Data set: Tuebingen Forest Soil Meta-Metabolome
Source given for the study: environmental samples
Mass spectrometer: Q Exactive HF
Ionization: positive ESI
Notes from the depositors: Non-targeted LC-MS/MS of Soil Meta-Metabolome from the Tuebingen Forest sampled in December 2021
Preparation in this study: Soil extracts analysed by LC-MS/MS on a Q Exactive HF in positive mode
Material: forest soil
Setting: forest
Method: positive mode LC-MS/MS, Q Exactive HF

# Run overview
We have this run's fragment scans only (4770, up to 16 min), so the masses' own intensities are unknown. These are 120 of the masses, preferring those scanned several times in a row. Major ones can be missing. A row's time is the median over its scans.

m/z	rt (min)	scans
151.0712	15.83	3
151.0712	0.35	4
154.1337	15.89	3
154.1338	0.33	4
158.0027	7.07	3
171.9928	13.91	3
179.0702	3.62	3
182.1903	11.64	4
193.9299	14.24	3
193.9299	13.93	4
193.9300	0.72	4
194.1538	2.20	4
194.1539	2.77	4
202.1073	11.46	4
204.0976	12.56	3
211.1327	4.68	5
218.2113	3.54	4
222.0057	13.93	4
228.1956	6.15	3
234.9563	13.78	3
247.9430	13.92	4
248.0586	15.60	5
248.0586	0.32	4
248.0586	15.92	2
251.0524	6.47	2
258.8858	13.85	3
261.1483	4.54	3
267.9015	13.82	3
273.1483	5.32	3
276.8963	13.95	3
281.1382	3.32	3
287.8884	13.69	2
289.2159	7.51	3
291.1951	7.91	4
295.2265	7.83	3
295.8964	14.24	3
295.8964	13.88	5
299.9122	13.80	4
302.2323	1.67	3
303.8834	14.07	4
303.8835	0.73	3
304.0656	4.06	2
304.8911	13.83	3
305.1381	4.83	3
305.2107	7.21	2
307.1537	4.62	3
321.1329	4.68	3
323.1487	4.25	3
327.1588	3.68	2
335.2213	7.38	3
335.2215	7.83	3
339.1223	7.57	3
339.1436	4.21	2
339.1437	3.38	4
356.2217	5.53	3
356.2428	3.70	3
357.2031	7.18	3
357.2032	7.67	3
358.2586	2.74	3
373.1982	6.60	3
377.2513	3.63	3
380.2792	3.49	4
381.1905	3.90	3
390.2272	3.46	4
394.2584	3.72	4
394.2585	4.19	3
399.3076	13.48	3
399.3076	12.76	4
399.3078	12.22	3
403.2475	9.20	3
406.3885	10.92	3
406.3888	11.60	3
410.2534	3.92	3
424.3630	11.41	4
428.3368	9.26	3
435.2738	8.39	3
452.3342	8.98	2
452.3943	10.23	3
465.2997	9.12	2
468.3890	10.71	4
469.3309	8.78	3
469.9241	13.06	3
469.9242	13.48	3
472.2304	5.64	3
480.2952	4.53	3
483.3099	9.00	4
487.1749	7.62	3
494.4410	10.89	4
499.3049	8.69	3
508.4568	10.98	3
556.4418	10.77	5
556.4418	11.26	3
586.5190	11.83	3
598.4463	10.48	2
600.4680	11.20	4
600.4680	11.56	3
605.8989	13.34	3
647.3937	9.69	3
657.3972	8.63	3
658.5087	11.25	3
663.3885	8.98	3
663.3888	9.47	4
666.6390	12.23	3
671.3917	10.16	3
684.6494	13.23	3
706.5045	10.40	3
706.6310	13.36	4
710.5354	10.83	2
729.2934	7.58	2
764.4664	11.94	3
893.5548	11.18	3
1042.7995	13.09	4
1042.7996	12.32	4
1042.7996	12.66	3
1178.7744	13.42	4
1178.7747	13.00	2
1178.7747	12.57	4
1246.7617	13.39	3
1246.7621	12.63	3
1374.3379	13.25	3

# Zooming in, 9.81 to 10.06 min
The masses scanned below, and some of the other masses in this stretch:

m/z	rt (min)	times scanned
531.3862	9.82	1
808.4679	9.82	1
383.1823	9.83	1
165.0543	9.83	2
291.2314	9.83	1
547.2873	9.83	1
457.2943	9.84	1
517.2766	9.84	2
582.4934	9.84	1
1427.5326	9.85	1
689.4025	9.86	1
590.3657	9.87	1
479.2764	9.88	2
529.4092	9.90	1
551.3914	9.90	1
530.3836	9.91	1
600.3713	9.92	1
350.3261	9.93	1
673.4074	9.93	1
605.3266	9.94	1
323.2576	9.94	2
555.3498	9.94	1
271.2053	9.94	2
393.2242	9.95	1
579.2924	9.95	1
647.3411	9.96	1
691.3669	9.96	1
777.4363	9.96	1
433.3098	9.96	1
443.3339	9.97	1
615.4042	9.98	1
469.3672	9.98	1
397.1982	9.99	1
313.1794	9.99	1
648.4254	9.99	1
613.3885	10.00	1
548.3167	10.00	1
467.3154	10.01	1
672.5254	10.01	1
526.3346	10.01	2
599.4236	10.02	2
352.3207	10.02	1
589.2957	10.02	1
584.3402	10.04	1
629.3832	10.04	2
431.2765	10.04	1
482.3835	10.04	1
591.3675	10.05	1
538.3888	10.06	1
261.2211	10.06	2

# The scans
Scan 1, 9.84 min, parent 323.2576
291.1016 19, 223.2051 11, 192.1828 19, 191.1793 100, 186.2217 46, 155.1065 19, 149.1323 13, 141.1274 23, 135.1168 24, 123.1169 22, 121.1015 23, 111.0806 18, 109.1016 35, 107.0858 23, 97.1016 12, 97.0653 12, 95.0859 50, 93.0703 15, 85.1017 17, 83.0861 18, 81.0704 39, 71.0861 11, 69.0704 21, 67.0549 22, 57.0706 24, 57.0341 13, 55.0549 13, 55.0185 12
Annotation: Ion C20H35O3+, likely [M+H]+ of C20H34O3; structure open. (p = 0.91).
Assigned peaks: 55.0185 C3H3O+ | 55.0549 C4H7+ | 57.0341 C3H5O+ | 57.0706 C4H9+ | 67.0549 C5H7+ | 69.0704 C5H9+ | 71.0861 C5H11+ | 81.0704 C6H9+ | 83.0861 C6H11+ | 85.1017 C6H13+ | 93.0703 C7H9+ | 95.0859 C7H11+ | 97.0653 C6H9O+ | 97.1016 C7H13+ | 107.0858 C8H11+ | 109.1016 C8H13+ | 111.0806 C7H11O+ | 123.1169 C9H15+ | 141.1274 C9H17O+ | 149.1323 C11H17+ | 155.1065 C9H15O2+ | 191.1793 C14H23+ | 223.2051 C15H27O+

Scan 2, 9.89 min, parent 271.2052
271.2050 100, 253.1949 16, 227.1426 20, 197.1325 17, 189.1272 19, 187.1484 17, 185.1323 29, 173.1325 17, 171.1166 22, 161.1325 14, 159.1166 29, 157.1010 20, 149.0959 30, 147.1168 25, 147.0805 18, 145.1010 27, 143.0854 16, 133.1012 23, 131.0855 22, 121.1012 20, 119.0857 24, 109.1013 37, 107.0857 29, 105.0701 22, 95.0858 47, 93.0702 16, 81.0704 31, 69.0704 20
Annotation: Ion formula C19H27O+; adduct and structure open. (p = 1.00).
Assigned peaks: 69.0704 C5H9+ | 81.0704 C6H9+ | 93.0702 C7H9+ | 95.0858 C7H11+ | 105.0701 C8H9+ | 107.0857 C8H11+ | 109.1013 C8H13+ | 119.0857 C9H11+ | 143.0854 C11H11+ | 147.0805 C10H11O+ | 157.1010 C12H13+ | 161.1325 C12H17+ | 185.1323 C14H17+ (C5H10O lost) | 187.1484 C14H19+ (C5H8O lost) | 189.1272 C13H17O+ (C6H10 lost) | 197.1325 C15H17+ (C4H10O lost) | 227.1426 C16H19O+ (C3H8 lost) | 253.1949 C19H25+ (H2O lost) | 271.2050 C19H27O+ precursor

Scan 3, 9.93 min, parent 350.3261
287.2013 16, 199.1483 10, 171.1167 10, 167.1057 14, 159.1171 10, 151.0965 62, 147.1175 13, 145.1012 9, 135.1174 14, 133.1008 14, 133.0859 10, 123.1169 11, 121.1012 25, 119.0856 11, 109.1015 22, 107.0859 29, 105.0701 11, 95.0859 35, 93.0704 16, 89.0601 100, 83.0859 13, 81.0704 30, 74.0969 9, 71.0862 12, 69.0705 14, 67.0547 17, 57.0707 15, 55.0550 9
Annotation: Ion formula probably C19H44NO4+. (p = 0.78).
Assigned peaks: 55.0550 C4H7+ | 57.0707 C4H9+ | 67.0547 C5H7+ | 69.0705 C5H9+ | 71.0862 C5H11+ | 74.0969 C4H12N+ | 81.0704 C6H9+ | 83.0859 C6H11+ | 93.0704 C7H9+ | 95.0859 C7H11+ | 105.0701 C8H9+ | 107.0859 C8H11+ | 109.1015 C8H13+ | 119.0856 C9H11+ | 123.1169 C9H15+ | 151.0965 C6H15O4+

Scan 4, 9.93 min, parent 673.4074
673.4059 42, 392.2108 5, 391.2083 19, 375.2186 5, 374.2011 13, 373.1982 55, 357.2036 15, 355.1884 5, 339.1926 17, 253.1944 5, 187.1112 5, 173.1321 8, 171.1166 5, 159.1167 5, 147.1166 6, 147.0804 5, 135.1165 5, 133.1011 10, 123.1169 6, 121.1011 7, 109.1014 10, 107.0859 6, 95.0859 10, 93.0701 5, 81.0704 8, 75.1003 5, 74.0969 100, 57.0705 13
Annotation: Ion C40H58NaO7+, likely [M+Na]+ of C40H58O7; structure open. Another ion of the same compound would help confirm this. (p = 0.73).
Assigned peaks: 57.0705 C4H9+ | 81.0704 C6H9+ | 93.0701 C7H9+ | 95.0859 C7H11+ | 107.0859 C8H11+ | 109.1014 C8H13+ | 123.1169 C9H15+ | 147.0804 C10H11O+ | 187.1112 C13H15O+ | 253.1944 C19H25+ | 339.1926 C20H28NaO3+ | 355.1884 C20H28NaO4+ | 357.2036 C20H30NaO4+ | 373.1982 C20H30NaO5+ | 391.2083 C20H32NaO6+ | 673.4059 C40H58NaO7+ precursor

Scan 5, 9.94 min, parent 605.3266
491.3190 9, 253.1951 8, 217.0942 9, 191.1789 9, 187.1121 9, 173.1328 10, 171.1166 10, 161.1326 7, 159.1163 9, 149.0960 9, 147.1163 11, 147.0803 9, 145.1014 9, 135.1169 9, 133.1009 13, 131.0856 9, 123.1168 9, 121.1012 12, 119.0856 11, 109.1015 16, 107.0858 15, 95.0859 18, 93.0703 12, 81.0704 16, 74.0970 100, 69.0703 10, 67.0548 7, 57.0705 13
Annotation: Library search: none. Formula: undetermined. Small ions: 161.1326 C12H17+, 123.1168 C9H15+, 119.0856 C9H11+, 109.1015 C8H13+, 107.0858 C8H11+, 95.0859 C7H11+, 93.0703 C7H9+, 81.0704 C6H9+, 69.0703 C5H9+.

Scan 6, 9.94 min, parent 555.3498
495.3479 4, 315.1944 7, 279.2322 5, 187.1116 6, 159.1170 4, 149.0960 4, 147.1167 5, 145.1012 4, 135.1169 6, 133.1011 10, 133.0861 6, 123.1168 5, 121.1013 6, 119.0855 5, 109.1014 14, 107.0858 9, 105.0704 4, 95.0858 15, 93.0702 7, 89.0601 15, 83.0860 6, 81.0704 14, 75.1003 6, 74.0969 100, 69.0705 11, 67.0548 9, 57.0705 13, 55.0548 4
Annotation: Ion formula probably C26H47N6O7+. This spectrum alone may not be enough to confirm it. (p = 0.58).
Assigned peaks: 57.0705 C4H9+ | 67.0548 C5H7+ | 69.0705 C5H9+ | 74.0969 C4H12N+ | 81.0704 C6H9+ | 83.0860 C6H11+ | 93.0702 C7H9+ | 95.0858 C7H11+ | 105.0704 C8H9+ | 107.0858 C8H11+ | 109.1014 C8H13+ | 119.0855 C9H11+ | 123.1168 C9H15+ | 187.1116 C13H15O+ | 279.2322 C18H31O2+

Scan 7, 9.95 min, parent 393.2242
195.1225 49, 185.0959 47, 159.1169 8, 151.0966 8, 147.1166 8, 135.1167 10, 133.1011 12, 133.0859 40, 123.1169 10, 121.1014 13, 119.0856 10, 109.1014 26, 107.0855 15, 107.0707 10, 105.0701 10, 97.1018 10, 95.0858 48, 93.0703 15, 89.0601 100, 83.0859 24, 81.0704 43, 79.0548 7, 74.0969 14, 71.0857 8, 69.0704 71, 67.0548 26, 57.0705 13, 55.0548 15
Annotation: Ion formula probably C20H34NaO6+. This spectrum alone may not be enough to confirm it. (p = 0.65).
Assigned peaks: 55.0548 C4H7+ | 57.0705 C4H9+ | 67.0548 C5H7+ | 69.0704 C5H9+ | 71.0857 C5H11+ | 79.0548 C6H7+ | 81.0704 C6H9+ | 83.0859 C6H11+ | 89.0601 C4H9O2+ | 93.0703 C7H9+ | 95.0858 C7H11+ | 97.1018 C7H13+ | 105.0701 C8H9+ | 107.0707 C4H11O3+ | 107.0855 C8H11+ | 109.1014 C8H13+ | 119.0856 C9H11+ | 123.1169 C9H15+ | 151.0966 C6H15O4+ | 185.0959 C13H13O+ | 195.1225 C8H19O5+

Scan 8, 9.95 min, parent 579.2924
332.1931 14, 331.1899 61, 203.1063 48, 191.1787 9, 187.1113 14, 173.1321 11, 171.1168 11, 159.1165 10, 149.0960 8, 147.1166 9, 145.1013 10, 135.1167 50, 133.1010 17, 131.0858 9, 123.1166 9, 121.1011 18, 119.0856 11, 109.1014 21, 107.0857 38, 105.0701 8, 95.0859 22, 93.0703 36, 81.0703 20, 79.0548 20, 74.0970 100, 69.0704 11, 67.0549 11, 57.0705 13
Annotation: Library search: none. Formula: undetermined. Small ions: 123.1166 C9H15+, 119.0856 C9H11+, 109.1014 C8H13+, 107.0857 C8H11+, 105.0701 C8H9+, 95.0859 C7H11+, 93.0703 C7H9+, 81.0703 C6H9+.

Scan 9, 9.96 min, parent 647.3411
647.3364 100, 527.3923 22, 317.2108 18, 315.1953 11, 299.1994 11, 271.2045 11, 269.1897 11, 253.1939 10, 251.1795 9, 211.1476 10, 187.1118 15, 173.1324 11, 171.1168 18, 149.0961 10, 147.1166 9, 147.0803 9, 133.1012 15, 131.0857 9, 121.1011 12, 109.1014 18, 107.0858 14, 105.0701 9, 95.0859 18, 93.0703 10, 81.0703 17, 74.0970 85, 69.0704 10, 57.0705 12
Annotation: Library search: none. Formula: undetermined. Small ions: 109.1014 C8H13+, 107.0858 C8H11+, 105.0701 C8H9+, 95.0859 C7H11+, 93.0703 C7H9+, 81.0703 C6H9+.

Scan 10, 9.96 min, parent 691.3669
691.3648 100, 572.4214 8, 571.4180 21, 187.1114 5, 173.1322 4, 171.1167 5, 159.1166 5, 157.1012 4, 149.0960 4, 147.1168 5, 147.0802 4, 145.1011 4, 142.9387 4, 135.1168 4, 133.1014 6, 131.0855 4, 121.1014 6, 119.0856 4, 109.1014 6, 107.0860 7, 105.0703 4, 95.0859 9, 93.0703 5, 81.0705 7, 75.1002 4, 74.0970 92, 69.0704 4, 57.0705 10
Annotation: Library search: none. Formula: undetermined. Small ions: 109.1014 C8H13+, 107.0860 C8H11+, 95.0859 C7H11+, 93.0703 C7H9+.

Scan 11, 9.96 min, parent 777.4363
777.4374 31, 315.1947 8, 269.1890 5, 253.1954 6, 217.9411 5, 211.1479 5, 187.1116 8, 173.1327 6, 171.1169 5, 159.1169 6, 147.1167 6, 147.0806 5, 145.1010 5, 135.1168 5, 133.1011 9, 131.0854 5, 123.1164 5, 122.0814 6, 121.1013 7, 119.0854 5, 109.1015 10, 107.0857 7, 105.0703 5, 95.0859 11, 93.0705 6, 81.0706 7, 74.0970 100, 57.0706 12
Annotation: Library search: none. Formula: undetermined. Small ions: 122.0814 C4H12NO3+, 119.0854 C9H11+, 109.1015 C8H13+, 107.0857 C8H11+, 95.0859 C7H11+.

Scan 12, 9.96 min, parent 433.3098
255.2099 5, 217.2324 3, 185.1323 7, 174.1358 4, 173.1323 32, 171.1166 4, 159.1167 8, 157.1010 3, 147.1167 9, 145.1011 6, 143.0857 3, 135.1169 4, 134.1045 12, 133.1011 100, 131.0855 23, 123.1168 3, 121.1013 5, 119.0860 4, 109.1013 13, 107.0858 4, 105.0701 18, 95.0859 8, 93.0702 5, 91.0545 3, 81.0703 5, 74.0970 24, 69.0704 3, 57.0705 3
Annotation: Ion formula C30H41O2+; adduct and structure open. (p = 1.00).
Assigned peaks: 81.0703 C6H9+ | 93.0702 C7H9+ | 95.0859 C7H11+ | 105.0701 C8H9+ | 107.0858 C8H11+ | 109.1013 C8H13+ | 185.1323 C14H17+ | 255.2099 C19H27+

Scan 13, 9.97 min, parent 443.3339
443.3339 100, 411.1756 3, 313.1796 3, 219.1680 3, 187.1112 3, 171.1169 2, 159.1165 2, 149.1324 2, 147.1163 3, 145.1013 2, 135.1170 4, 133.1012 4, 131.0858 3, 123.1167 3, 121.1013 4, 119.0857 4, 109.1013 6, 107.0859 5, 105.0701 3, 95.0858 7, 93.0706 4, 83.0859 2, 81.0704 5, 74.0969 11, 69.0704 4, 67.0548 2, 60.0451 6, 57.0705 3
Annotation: Ion C23H48NaO6+, likely [M+Na]+ of C23H48O6; structure open. (p = 0.88). Class: Organooxygen compounds. Another ion of the same compound would help confirm this.
Assigned peaks: 57.0705 C4H9+ | 67.0548 C5H7+ | 69.0704 C5H9+ | 81.0704 C6H9+ | 83.0859 C6H11+ | 93.0706 C7H9+ | 95.0858 C7H11+ | 105.0701 C8H9+ | 107.0859 C8H11+ | 109.1013 C8H13+ | 119.0857 C9H11+ | 123.1167 C9H15+ | 149.1324 C11H17+ | 443.3339 C23H48NaO6+ precursor

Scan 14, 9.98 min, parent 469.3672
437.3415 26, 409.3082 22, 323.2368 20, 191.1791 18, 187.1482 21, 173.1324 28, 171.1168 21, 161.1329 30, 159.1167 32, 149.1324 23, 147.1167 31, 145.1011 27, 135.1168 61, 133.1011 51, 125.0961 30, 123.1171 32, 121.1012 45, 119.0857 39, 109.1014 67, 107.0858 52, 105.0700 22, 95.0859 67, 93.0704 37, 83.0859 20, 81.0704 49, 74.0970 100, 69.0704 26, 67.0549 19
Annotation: Ion formula C31H49O3+; adduct and structure open. (p = 1.00).
Assigned peaks: 67.0549 C5H7+ | 69.0704 C5H9+ | 81.0704 C6H9+ | 83.0859 C6H11+ | 93.0704 C7H9+ | 95.0859 C7H11+ | 105.0700 C8H9+ | 107.0858 C8H11+ | 109.1014 C8H13+ | 119.0857 C9H11+ | 123.1171 C9H15+ | 125.0961 C8H13O+ | 149.1324 C11H17+ | 161.1329 C12H17+ | 187.1482 C14H19+ | 191.1791 C14H23+ | 323.2368 C23H31O+ | 437.3415 C30H45O2+ (CH4O lost)

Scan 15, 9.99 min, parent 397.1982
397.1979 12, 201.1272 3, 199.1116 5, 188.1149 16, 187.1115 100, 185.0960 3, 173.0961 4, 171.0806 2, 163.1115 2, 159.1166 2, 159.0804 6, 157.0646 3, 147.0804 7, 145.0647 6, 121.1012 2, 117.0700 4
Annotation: Ion formula probably C22H30NaO5+. (p = 0.61).
Assigned peaks: 145.0647 C10H9O+ | 147.0804 C10H11O+ | 159.0804 C11H11O+ | 173.0961 C12H13O+ | 187.1115 C13H15O+ | 199.1116 C14H15O+ | 397.1979 C22H30NaO5+ precursor

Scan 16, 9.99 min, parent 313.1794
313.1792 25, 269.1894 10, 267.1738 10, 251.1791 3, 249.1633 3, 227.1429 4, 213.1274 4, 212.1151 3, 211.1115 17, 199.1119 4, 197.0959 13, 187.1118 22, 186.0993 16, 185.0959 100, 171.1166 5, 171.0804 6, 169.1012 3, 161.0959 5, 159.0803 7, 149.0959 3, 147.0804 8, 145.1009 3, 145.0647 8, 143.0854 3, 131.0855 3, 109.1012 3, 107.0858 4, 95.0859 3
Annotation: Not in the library, but it fragments like 1,4a-dimethyl-9-oxo-7-propan-2-yl-3,4,10,10a-tetrahydro-2H-phenanthrene-1-carboxylic acid (CC(C)c1ccc2c(c1)C(=O)CC1C(C)(C(=O)O)CCCC21C) offset by -2.0157 = -H2. So [M+H]+ of C20H24O3. Treat the relationship as a lead only.
Assigned peaks: 107.0858 C8H11+ | 145.0647 C10H9O+ | 147.0804 C10H11O+ | 161.0959 C11H13O+ | 171.0804 C12H11O+ | 185.0959 C13H13O+ | 187.1118 C13H15O+ | 197.0959 C14H13O+ | 199.1119 C14H15O+ | 211.1115 C15H15O+ | 213.1274 C15H17O+ | 227.1429 C16H19O+ (C4H6O2 lost) | 249.1633 C19H21+ (CH2O2 + H2O lost) | 251.1791 C19H23+ (CH2O3 lost) | 267.1738 C19H23O+ (CH2O2 lost) | 269.1894 C19H25O+ (CO2 lost) | 313.1792 C20H25O3+ precursor

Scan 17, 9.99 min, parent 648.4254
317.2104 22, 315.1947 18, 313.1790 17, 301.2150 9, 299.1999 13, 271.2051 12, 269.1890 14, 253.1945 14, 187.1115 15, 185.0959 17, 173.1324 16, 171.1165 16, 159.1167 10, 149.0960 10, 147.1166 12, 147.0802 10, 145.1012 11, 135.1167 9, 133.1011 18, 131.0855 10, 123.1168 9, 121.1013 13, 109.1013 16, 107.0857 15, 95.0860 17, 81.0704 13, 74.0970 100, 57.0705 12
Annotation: Ion formula C40H58NO6+; adduct and structure open. (p = 0.97). Class: Prenol lipids.
Assigned peaks: 57.0705 C4H9+ | 81.0704 C6H9+ | 95.0860 C7H11+ | 107.0857 C8H11+ | 109.1013 C8H13+ | 123.1168 C9H15+ | 147.0802 C10H11O+ | 185.0959 C13H13O+ | 187.1115 C13H15O+ | 253.1945 C19H25+ | 271.2051 C19H27O+ | 299.1999 C20H27O2+ | 313.1790 C20H25O3+ | 315.1947 C20H27O3+ | 317.2104 C20H29O3+

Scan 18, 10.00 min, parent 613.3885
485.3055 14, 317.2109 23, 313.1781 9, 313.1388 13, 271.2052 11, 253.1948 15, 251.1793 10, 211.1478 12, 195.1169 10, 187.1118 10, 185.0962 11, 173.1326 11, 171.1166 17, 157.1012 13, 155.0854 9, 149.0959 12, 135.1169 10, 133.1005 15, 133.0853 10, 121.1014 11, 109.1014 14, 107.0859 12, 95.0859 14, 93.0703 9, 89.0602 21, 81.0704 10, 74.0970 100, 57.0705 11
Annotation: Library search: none. Formula: undetermined. Small ions: 157.1012 C12H13+, 155.0854 C12H11+, 109.1014 C8H13+, 107.0859 C8H11+, 95.0859 C7H11+, 93.0703 C7H9+, 89.0602 C4H9O2+. Possible markers: 89.0602 (polyethylene glycol unit).

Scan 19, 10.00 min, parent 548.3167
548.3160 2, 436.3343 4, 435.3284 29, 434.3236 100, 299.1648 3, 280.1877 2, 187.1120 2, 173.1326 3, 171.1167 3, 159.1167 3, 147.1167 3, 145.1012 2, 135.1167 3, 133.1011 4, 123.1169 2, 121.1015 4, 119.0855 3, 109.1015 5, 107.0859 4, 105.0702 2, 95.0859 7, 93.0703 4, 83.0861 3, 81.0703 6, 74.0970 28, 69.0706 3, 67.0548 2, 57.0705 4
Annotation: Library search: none. Formula: undetermined. Small ions: 95.0859 C7H11+, 81.0703 C6H9+.

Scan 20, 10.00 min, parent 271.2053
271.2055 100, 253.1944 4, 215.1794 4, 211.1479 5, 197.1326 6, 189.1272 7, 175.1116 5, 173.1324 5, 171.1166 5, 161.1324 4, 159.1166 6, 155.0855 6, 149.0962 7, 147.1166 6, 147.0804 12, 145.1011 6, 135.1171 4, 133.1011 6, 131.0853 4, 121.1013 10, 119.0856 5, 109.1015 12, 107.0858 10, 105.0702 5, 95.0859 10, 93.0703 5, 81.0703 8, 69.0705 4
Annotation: Ion formula C19H27O+; adduct and structure open. (p = 1.00).
Assigned peaks: 69.0705 C5H9+ | 81.0703 C6H9+ | 93.0703 C7H9+ | 95.0859 C7H11+ | 105.0702 C8H9+ | 107.0858 C8H11+ | 109.1015 C8H13+ | 119.0856 C9H11+ | 147.0804 C10H11O+ | 155.0855 C12H11+ | 161.1324 C12H17+ | 175.1116 C12H15O+ (C7H12 lost) | 189.1272 C13H17O+ (C6H10 lost) | 197.1326 C15H17+ (C4H10O lost) | 211.1479 C16H19+ (C3H8O lost) | 215.1794 C16H23+ (C3H4O lost) | 253.1944 C19H25+ (H2O lost) | 271.2055 C19H27O+ precursor

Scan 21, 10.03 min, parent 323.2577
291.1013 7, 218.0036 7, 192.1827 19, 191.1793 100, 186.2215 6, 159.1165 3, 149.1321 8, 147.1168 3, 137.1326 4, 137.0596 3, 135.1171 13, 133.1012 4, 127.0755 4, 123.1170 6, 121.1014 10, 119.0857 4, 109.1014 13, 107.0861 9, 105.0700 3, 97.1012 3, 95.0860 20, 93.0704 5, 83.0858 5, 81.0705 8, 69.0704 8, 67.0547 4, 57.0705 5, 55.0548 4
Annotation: Ion C20H35O3+, likely [M+H]+ of C20H34O3; structure open. (p = 0.95).
Assigned peaks: 57.0705 C4H9+ | 67.0547 C5H7+ | 69.0704 C5H9+ | 81.0705 C6H9+ | 83.0858 C6H11+ | 93.0704 C7H9+ | 95.0860 C7H11+ | 107.0861 C8H11+ | 109.1014 C8H13+ | 123.1170 C9H15+ | 137.1326 C10H17+ | 149.1321 C11H17+ | 191.1793 C14H23+

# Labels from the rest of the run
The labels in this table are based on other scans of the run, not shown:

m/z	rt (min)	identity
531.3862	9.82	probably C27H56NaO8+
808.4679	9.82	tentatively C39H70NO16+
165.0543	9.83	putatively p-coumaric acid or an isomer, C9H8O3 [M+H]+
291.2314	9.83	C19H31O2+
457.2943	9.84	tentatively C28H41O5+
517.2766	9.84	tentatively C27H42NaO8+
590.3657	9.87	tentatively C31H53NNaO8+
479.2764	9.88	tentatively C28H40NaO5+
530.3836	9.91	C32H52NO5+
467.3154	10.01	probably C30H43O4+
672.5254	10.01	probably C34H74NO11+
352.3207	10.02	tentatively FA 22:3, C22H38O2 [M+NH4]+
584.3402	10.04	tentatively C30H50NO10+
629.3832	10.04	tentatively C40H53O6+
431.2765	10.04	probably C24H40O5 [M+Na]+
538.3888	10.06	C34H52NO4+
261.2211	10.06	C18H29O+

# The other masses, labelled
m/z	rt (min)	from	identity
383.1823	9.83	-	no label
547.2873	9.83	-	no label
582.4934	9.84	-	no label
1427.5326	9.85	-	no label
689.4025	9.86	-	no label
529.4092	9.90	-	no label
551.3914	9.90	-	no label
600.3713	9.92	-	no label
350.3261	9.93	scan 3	tentatively C19H44NO4+
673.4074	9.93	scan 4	probably C40H58O7 [M+Na]+
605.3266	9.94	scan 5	no label
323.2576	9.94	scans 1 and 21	probably C20H34O3 [M+H]+
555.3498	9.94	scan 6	tentatively C26H47N6O7+
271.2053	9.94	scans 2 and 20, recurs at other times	C19H27O+ (perhaps background, or a peak's tail)
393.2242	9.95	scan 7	tentatively C20H34NaO6+
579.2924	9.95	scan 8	no label
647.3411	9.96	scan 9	no label
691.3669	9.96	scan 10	no label
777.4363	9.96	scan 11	no label
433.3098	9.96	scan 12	C30H41O2+
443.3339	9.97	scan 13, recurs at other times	probably C23H48O6 [M+Na]+ (perhaps background, or a peak's tail)
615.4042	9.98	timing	probably [M+H-2H2O]+ of the molecule that gives 673.4074 (C40H58O7)
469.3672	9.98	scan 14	C31H49O3+
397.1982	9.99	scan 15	tentatively C22H30NaO5+
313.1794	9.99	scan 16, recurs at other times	probably C20H24O3 [M+H]+ (perhaps background, or a peak's tail)
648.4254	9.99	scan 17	C40H58NO6+
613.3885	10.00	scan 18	no label
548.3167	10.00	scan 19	no label
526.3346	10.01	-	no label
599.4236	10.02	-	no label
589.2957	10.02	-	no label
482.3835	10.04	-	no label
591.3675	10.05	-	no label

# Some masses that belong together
- At 9.93 min, 2 masses probably come from one molecule, C40H58O7: 673.4074 [M+Na]+ and 615.4042 [M+H-2H2O]+.